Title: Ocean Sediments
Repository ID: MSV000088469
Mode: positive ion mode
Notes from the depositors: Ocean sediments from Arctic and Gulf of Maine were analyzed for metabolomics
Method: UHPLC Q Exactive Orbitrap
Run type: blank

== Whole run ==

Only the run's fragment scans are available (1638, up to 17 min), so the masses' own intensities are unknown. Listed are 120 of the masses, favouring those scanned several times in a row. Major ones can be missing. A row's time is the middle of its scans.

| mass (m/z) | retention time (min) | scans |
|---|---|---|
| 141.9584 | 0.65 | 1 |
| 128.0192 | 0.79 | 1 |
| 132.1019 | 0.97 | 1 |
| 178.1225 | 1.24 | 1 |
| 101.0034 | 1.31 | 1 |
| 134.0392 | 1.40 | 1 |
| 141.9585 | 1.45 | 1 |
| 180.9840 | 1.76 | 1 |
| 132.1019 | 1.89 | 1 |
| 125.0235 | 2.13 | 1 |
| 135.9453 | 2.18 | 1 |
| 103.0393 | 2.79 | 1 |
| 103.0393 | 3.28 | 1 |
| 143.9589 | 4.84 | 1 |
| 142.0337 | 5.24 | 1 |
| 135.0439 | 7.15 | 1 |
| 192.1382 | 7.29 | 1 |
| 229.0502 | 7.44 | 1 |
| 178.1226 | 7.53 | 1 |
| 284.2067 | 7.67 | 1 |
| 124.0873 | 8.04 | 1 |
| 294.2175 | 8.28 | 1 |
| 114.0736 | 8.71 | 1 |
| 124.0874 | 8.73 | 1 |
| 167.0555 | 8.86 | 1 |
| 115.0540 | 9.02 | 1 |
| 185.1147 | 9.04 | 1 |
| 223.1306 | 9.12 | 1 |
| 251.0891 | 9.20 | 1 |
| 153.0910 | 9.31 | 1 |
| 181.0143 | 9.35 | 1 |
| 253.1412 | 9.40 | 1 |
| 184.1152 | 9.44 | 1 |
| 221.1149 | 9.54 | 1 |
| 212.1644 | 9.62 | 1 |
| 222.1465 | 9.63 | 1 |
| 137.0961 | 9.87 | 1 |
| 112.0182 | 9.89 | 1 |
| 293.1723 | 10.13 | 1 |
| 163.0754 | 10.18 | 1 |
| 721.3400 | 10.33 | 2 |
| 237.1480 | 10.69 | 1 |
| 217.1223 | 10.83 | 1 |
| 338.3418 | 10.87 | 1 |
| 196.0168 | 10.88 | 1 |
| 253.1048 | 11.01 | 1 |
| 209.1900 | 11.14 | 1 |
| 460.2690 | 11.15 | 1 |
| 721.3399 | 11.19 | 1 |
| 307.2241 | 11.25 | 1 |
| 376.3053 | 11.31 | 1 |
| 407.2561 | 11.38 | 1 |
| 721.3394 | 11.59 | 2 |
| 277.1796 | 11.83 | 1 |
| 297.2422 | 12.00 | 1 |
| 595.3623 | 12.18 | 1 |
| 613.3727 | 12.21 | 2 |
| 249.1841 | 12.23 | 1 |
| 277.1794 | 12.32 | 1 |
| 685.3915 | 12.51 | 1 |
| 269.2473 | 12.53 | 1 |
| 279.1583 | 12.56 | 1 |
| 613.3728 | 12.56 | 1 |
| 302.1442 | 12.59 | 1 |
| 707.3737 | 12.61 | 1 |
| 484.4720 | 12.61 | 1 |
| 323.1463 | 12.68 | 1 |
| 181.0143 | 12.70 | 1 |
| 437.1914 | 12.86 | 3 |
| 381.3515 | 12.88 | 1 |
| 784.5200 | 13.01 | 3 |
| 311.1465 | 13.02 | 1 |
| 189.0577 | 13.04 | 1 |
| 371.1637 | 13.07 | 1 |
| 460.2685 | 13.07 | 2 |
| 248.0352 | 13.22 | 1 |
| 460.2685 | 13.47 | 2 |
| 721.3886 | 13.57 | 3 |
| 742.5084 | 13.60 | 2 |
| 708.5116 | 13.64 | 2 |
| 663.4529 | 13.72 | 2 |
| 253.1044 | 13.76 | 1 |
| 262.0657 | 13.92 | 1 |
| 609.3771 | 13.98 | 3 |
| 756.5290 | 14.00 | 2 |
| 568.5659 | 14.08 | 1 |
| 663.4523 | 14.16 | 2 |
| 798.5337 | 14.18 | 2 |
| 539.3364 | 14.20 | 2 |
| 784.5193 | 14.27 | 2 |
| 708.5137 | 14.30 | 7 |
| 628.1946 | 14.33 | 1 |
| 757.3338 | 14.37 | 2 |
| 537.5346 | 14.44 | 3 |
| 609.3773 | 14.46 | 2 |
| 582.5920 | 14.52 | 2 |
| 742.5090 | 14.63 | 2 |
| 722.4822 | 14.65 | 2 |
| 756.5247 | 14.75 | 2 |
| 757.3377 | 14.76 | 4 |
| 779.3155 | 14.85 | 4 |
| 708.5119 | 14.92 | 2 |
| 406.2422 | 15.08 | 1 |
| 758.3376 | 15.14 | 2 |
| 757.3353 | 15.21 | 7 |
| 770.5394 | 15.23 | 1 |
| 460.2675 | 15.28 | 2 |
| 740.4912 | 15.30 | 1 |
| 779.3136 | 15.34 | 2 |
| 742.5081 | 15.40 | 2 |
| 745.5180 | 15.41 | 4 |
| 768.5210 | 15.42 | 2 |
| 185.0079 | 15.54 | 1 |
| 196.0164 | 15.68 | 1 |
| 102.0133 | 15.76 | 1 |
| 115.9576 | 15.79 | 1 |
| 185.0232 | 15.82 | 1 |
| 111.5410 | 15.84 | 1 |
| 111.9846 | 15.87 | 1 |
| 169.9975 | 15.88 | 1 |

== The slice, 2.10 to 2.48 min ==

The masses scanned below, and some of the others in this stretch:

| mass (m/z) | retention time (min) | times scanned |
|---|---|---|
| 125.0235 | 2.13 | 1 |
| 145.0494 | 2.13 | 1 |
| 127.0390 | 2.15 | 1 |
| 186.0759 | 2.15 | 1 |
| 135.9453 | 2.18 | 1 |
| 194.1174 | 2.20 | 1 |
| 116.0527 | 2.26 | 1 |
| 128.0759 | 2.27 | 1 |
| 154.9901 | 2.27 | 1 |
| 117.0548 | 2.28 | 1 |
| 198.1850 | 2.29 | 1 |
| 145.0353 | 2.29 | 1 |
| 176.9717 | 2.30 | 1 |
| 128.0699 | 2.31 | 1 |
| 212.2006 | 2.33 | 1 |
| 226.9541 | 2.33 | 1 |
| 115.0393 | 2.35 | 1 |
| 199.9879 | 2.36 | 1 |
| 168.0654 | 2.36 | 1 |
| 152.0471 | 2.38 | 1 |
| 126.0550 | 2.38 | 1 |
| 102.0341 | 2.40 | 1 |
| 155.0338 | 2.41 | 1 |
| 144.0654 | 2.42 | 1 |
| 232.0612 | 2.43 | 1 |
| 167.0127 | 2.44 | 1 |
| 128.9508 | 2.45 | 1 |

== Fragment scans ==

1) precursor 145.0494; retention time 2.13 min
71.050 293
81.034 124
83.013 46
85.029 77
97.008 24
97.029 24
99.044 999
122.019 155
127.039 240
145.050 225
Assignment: Composition C6H9O4+; not identified further. Estimated probability 1.00.
Assigned peaks: m/z 71.050 C4H7O+ (C2H2O3 lost); m/z 81.034 C5H5O+ (CH2O2 + H2O lost); m/z 83.013 C4H3O2+ (C2H6O2 lost); m/z 85.029 C4H5O2+ (C2H4O2 lost); m/z 99.044 C5H7O2+ (CH2O2 lost); m/z 127.039 C6H7O3+ (H2O lost); m/z 145.050 C6H9O4+ precursor

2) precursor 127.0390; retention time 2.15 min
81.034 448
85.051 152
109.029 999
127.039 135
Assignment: Composition C6H7O3+; not identified further. Estimated probability 1.00.
Assigned peaks: m/z 81.034 C5H5O+ (CH2O2 lost); m/z 109.029 C6H5O2+ (H2O lost); m/z 127.039 C6H7O3+ precursor

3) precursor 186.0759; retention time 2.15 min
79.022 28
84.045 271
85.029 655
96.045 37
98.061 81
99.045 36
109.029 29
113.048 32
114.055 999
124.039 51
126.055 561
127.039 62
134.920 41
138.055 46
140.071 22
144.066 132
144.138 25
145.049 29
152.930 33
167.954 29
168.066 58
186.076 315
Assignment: Composition C8H12NO4+; not identified further. Estimated probability 1.00.
Assigned peaks: m/z 84.045 C4H6NO+; m/z 85.029 C4H5O2+; m/z 98.061 C5H8NO+ (C3H4O3 lost); m/z 114.055 C5H8NO2+ (C3H4O2 lost); m/z 124.039 C6H6NO2+ (C2H6O2 lost); m/z 126.055 C6H8NO2+ (C2H4O2 lost); m/z 127.039 C6H7O3+ (C2H5NO lost); m/z 138.055 C7H8NO2+ (CH4O2 lost); m/z 144.066 C6H10NO3+ (C2H2O lost); m/z 168.066 C8H10NO3+ (H2O lost); m/z 186.076 C8H12NO4+ precursor

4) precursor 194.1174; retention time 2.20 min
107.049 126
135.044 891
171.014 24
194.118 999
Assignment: Composition C11H16NO2+; not identified further. Estimated probability 1.00.
Assigned peaks: m/z 107.049 C7H7O+ (C4H9NO lost); m/z 135.044 C8H7O2+ (C3H9N lost); m/z 194.118 C11H16NO2+ precursor

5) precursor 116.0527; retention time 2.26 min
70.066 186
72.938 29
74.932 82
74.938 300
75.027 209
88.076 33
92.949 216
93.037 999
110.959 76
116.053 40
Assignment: Tentative composition C5H10NS+. This spectrum alone may not be enough to confirm it. Much of the strong signal is not assigned to this ion.

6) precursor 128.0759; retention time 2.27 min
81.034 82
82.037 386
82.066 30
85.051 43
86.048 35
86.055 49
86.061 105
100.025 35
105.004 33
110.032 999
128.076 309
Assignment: Unknown.

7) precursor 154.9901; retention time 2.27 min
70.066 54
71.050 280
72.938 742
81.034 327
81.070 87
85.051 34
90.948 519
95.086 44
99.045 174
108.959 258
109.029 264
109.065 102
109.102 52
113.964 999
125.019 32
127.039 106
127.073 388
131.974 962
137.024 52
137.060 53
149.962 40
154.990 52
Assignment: Reads as inorganic or metal-containing ion. Estimated probability 0.80.

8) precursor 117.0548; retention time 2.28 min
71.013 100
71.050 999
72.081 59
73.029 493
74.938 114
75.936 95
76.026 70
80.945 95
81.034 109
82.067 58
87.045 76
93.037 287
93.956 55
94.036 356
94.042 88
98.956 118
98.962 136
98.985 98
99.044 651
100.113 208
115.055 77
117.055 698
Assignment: C5H9O3+; most likely C5H8O3 as [M+H]+. No structure assigned. Estimated probability 0.74.
Assigned peaks: m/z 71.013 C3H3O2+ (C2H6O lost); m/z 71.050 C4H7O+ (CH2O2 lost); m/z 73.029 C3H5O2+ (C2H4O lost); m/z 81.034 C5H5O+ (2 H2O lost); m/z 87.045 C4H7O2+ (CH2O lost); m/z 99.044 C5H7O2+ (H2O lost); m/z 117.055 C5H9O3+ precursor

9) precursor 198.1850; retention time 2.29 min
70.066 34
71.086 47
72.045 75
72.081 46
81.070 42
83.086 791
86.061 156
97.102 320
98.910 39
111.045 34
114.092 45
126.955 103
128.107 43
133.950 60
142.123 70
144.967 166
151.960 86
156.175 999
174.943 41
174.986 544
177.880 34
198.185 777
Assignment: C12H24NO+; most likely C12H23NO as [M+H]+. No structure assigned. Estimated probability 0.85.
Chance of each structure for C12H23NO [M+H]+: N-[(E)-dec-2-enyl]acetamide, CCCCCCCC=CCNC(C)=O 0.14; not listed 0.86
Assigned peaks: m/z 71.086 C5H11+; m/z 72.045 C3H6NO+; m/z 72.081 C4H10N+; m/z 81.070 C6H9+; m/z 83.086 C6H11+; m/z 86.061 C4H8NO+; m/z 97.102 C7H13+; m/z 114.092 C6H12NO+ (C6H12 lost); m/z 128.107 C7H14NO+ (C5H10 lost); m/z 142.123 C8H16NO+ (C4H8 lost); m/z 156.175 C10H22N+ (C2H2O lost); m/z 198.185 C12H24NO+ precursor

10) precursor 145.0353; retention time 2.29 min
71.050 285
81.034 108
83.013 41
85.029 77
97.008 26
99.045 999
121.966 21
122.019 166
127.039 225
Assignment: Not annotated.

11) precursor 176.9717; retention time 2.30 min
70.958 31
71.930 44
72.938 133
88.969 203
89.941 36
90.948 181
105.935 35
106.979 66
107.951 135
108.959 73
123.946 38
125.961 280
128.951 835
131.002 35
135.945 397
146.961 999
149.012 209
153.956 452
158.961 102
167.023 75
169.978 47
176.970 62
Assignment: Reads as inorganic or metal-containing ion. Estimated probability 0.80.

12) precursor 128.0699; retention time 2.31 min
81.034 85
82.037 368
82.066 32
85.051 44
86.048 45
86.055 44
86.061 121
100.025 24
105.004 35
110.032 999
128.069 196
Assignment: Neutral losses: C2H2O to 86.061. By mass alone: 86.061 C4H8NO+, 81.034 C5H5O+.

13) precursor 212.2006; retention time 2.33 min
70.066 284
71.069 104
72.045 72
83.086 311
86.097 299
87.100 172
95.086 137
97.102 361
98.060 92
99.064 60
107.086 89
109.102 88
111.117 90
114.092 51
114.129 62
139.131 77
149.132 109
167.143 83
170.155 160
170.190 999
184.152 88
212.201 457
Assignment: C13H26NO+; most likely C13H25NO as [M+H]+. No structure assigned. Estimated probability 0.82.
Chance of each structure for C13H25NO [M+H]+: N-undec-10-enylacetamide, C=CCCCCCCCCCNC(C)=O 0.13; not listed 0.87
Assigned peaks: m/z 70.066 C4H8N+; m/z 72.045 C3H6NO+; m/z 83.086 C6H11+; m/z 86.097 C5H12N+; m/z 95.086 C7H11+; m/z 97.102 C7H13+; m/z 98.060 C5H8NO+; m/z 107.086 C8H11+; m/z 109.102 C8H13+; m/z 111.117 C8H15+; m/z 114.092 C6H12NO+ (C7H14 lost); m/z 114.129 C7H16N+ (C6H10O lost); m/z 149.132 C11H17+; m/z 167.143 C11H19O+ (C2H7N lost); m/z 170.155 C10H20NO+ (C3H6 lost); m/z 170.190 C11H24N+ (C2H2O lost); m/z 212.201 C13H26NO+ precursor

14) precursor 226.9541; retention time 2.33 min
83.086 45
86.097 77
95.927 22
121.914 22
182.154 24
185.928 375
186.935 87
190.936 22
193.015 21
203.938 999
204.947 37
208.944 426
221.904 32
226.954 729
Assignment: Reads as salt cluster ion. Estimated probability 0.80.

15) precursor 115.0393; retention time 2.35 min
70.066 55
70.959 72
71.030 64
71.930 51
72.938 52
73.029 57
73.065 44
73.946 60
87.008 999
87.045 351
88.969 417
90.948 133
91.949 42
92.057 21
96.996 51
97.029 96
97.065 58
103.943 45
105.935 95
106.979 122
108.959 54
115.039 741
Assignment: Composition C5H7O3+; not identified further. May be an in-source fragment. Estimated probability 0.92.
Assigned peaks: m/z 73.029 C3H5O2+ (C2H2O lost); m/z 87.008 C3H3O3+ (C2H4 lost); m/z 87.045 C4H7O2+ (CO lost); m/z 97.029 C5H5O2+ (H2O lost); m/z 115.039 C5H7O3+ precursor

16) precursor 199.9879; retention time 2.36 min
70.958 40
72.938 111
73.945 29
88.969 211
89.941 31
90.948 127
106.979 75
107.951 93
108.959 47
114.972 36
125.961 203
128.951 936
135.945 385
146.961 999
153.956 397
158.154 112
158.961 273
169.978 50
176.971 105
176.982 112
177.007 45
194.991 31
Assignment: Reads as inorganic or metal-containing ion. Estimated probability 0.80.

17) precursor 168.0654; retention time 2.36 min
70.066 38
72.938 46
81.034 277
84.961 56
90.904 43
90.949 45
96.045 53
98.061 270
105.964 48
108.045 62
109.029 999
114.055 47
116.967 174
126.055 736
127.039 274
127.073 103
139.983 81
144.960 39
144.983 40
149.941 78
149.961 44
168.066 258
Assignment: Composition C8H10NO3+; not identified further. Estimated probability 0.99.
Assigned peaks: m/z 81.034 C5H5O+ (C3H5NO2 lost); m/z 96.045 C5H6NO+ (C3H4O2 lost); m/z 98.061 C5H8NO+ (C3H2O2 lost); m/z 108.045 C6H6NO+ (C2H4O2 lost); m/z 109.029 C6H5O2+ (C2H5NO lost); m/z 114.055 C5H8NO2+ (C3H2O lost); m/z 126.055 C6H8NO2+ (C2H2O lost); m/z 127.039 C6H7O3+ (C2H3N lost); m/z 168.066 C8H10NO3+ precursor

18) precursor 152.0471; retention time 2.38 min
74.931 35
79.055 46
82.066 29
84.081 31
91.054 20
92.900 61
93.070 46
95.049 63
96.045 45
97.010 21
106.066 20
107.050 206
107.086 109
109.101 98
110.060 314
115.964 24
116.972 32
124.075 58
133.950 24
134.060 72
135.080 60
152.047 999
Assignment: By mass alone: 107.050 C7H7O+, 96.045 C5H6NO+, 95.049 C6H7O+, 91.054 C7H7+, 84.081 C5H10N+, 79.055 C6H7+.

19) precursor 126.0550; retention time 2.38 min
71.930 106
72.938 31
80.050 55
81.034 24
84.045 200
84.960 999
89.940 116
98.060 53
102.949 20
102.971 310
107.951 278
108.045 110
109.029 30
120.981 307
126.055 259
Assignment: C6H8NO2+; most likely C6H7NO2 as [M+H]+. No structure assigned. Much of the strong signal is not assigned to this ion.

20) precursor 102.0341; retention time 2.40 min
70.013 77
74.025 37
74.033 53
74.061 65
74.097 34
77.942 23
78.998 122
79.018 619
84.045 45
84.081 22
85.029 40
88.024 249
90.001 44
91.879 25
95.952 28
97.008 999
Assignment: No confident match or formula.

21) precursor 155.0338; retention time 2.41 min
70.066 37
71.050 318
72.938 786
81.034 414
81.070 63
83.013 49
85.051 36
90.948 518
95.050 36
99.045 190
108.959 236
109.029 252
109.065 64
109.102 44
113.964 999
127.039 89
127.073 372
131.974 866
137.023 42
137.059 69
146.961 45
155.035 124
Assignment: Tentative composition C7H7O4+. This spectrum alone may not be enough to confirm it. Much of the strong signal is not assigned to this ion.

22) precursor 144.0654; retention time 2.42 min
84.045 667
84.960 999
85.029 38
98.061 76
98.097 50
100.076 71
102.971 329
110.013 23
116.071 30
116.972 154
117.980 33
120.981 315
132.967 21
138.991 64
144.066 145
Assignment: Composition C6H10NO3+; not identified further. This ion alone may not settle the call. Much of the strong signal is not assigned to this ion.

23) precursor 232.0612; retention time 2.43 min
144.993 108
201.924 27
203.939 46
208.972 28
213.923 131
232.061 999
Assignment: Composition C7H15NNaO4S+; not identified further.

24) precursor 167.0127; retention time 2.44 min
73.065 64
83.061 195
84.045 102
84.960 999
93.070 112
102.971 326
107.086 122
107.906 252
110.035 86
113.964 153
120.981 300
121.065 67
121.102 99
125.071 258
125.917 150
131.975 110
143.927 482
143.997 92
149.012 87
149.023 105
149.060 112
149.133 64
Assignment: No confident match or formula.

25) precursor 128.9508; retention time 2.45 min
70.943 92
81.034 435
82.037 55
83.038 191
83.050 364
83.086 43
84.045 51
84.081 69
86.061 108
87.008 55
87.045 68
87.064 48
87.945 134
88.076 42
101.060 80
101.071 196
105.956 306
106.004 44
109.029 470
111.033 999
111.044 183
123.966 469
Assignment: Unassigned.

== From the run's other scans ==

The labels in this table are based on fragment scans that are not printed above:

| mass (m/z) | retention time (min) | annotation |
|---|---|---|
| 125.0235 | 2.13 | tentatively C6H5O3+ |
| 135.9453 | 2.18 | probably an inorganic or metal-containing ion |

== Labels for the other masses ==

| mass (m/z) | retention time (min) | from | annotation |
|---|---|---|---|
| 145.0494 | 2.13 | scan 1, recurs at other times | C6H9O4+ (perhaps background, or a peak's tail) |
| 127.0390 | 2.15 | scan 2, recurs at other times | C6H7O3+ (perhaps background, or a peak's tail) |
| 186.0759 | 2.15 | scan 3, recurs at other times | C8H12NO4+ (perhaps background, or a peak's tail) |
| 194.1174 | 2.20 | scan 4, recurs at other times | C11H16NO2+ (perhaps background, or a peak's tail) |
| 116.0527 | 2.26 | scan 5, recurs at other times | tentatively C5H10NS+ (the spectrum may be mixed) (perhaps background, or a peak's tail) |
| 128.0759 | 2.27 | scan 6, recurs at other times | unlabelled (perhaps background, or a peak's tail) |
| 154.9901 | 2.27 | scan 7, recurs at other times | probably an inorganic or metal-containing ion (perhaps background, or a peak's tail) |
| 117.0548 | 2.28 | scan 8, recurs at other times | probably C5H8O3 [M+H]+ (perhaps background, or a peak's tail) |
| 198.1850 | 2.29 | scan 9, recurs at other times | probably C12H23NO [M+H]+ (perhaps background, or a peak's tail) |
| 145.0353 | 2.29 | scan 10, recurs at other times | unlabelled (perhaps background, or a peak's tail) |
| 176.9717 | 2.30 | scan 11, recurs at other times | probably an inorganic or metal-containing ion (perhaps background, or a peak's tail) |
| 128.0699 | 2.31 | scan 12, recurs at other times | unlabelled (perhaps background, or a peak's tail) |
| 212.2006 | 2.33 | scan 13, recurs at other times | probably C13H25NO [M+H]+ (perhaps background, or a peak's tail) |
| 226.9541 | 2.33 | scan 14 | probably a salt cluster ion |
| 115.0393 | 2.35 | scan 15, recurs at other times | probably C5H7O3+ (perhaps background, or a peak's tail) |
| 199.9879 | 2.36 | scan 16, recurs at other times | probably an inorganic or metal-containing ion (perhaps background, or a peak's tail) |
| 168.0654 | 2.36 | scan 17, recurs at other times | C8H10NO3+ (perhaps background, or a peak's tail) |
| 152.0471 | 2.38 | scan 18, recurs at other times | unlabelled (perhaps background, or a peak's tail) |
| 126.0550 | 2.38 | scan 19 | probably C6H7NO2 [M+H]+ (the spectrum may be mixed) |
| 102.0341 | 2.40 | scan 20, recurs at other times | unlabelled (perhaps background, or a peak's tail) |
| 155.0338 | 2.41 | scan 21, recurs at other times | tentatively C7H7O4+ (the spectrum may be mixed) (perhaps background, or a peak's tail) |
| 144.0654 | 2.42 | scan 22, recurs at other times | probably C6H10NO3+ (the spectrum may be mixed) (perhaps background, or a peak's tail) |
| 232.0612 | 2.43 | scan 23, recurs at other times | probably C7H15NNaO4S+ (perhaps background, or a peak's tail) |
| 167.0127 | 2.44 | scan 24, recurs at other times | unlabelled (perhaps background, or a peak's tail) |
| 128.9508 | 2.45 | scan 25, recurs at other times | unlabelled (perhaps background, or a peak's tail) |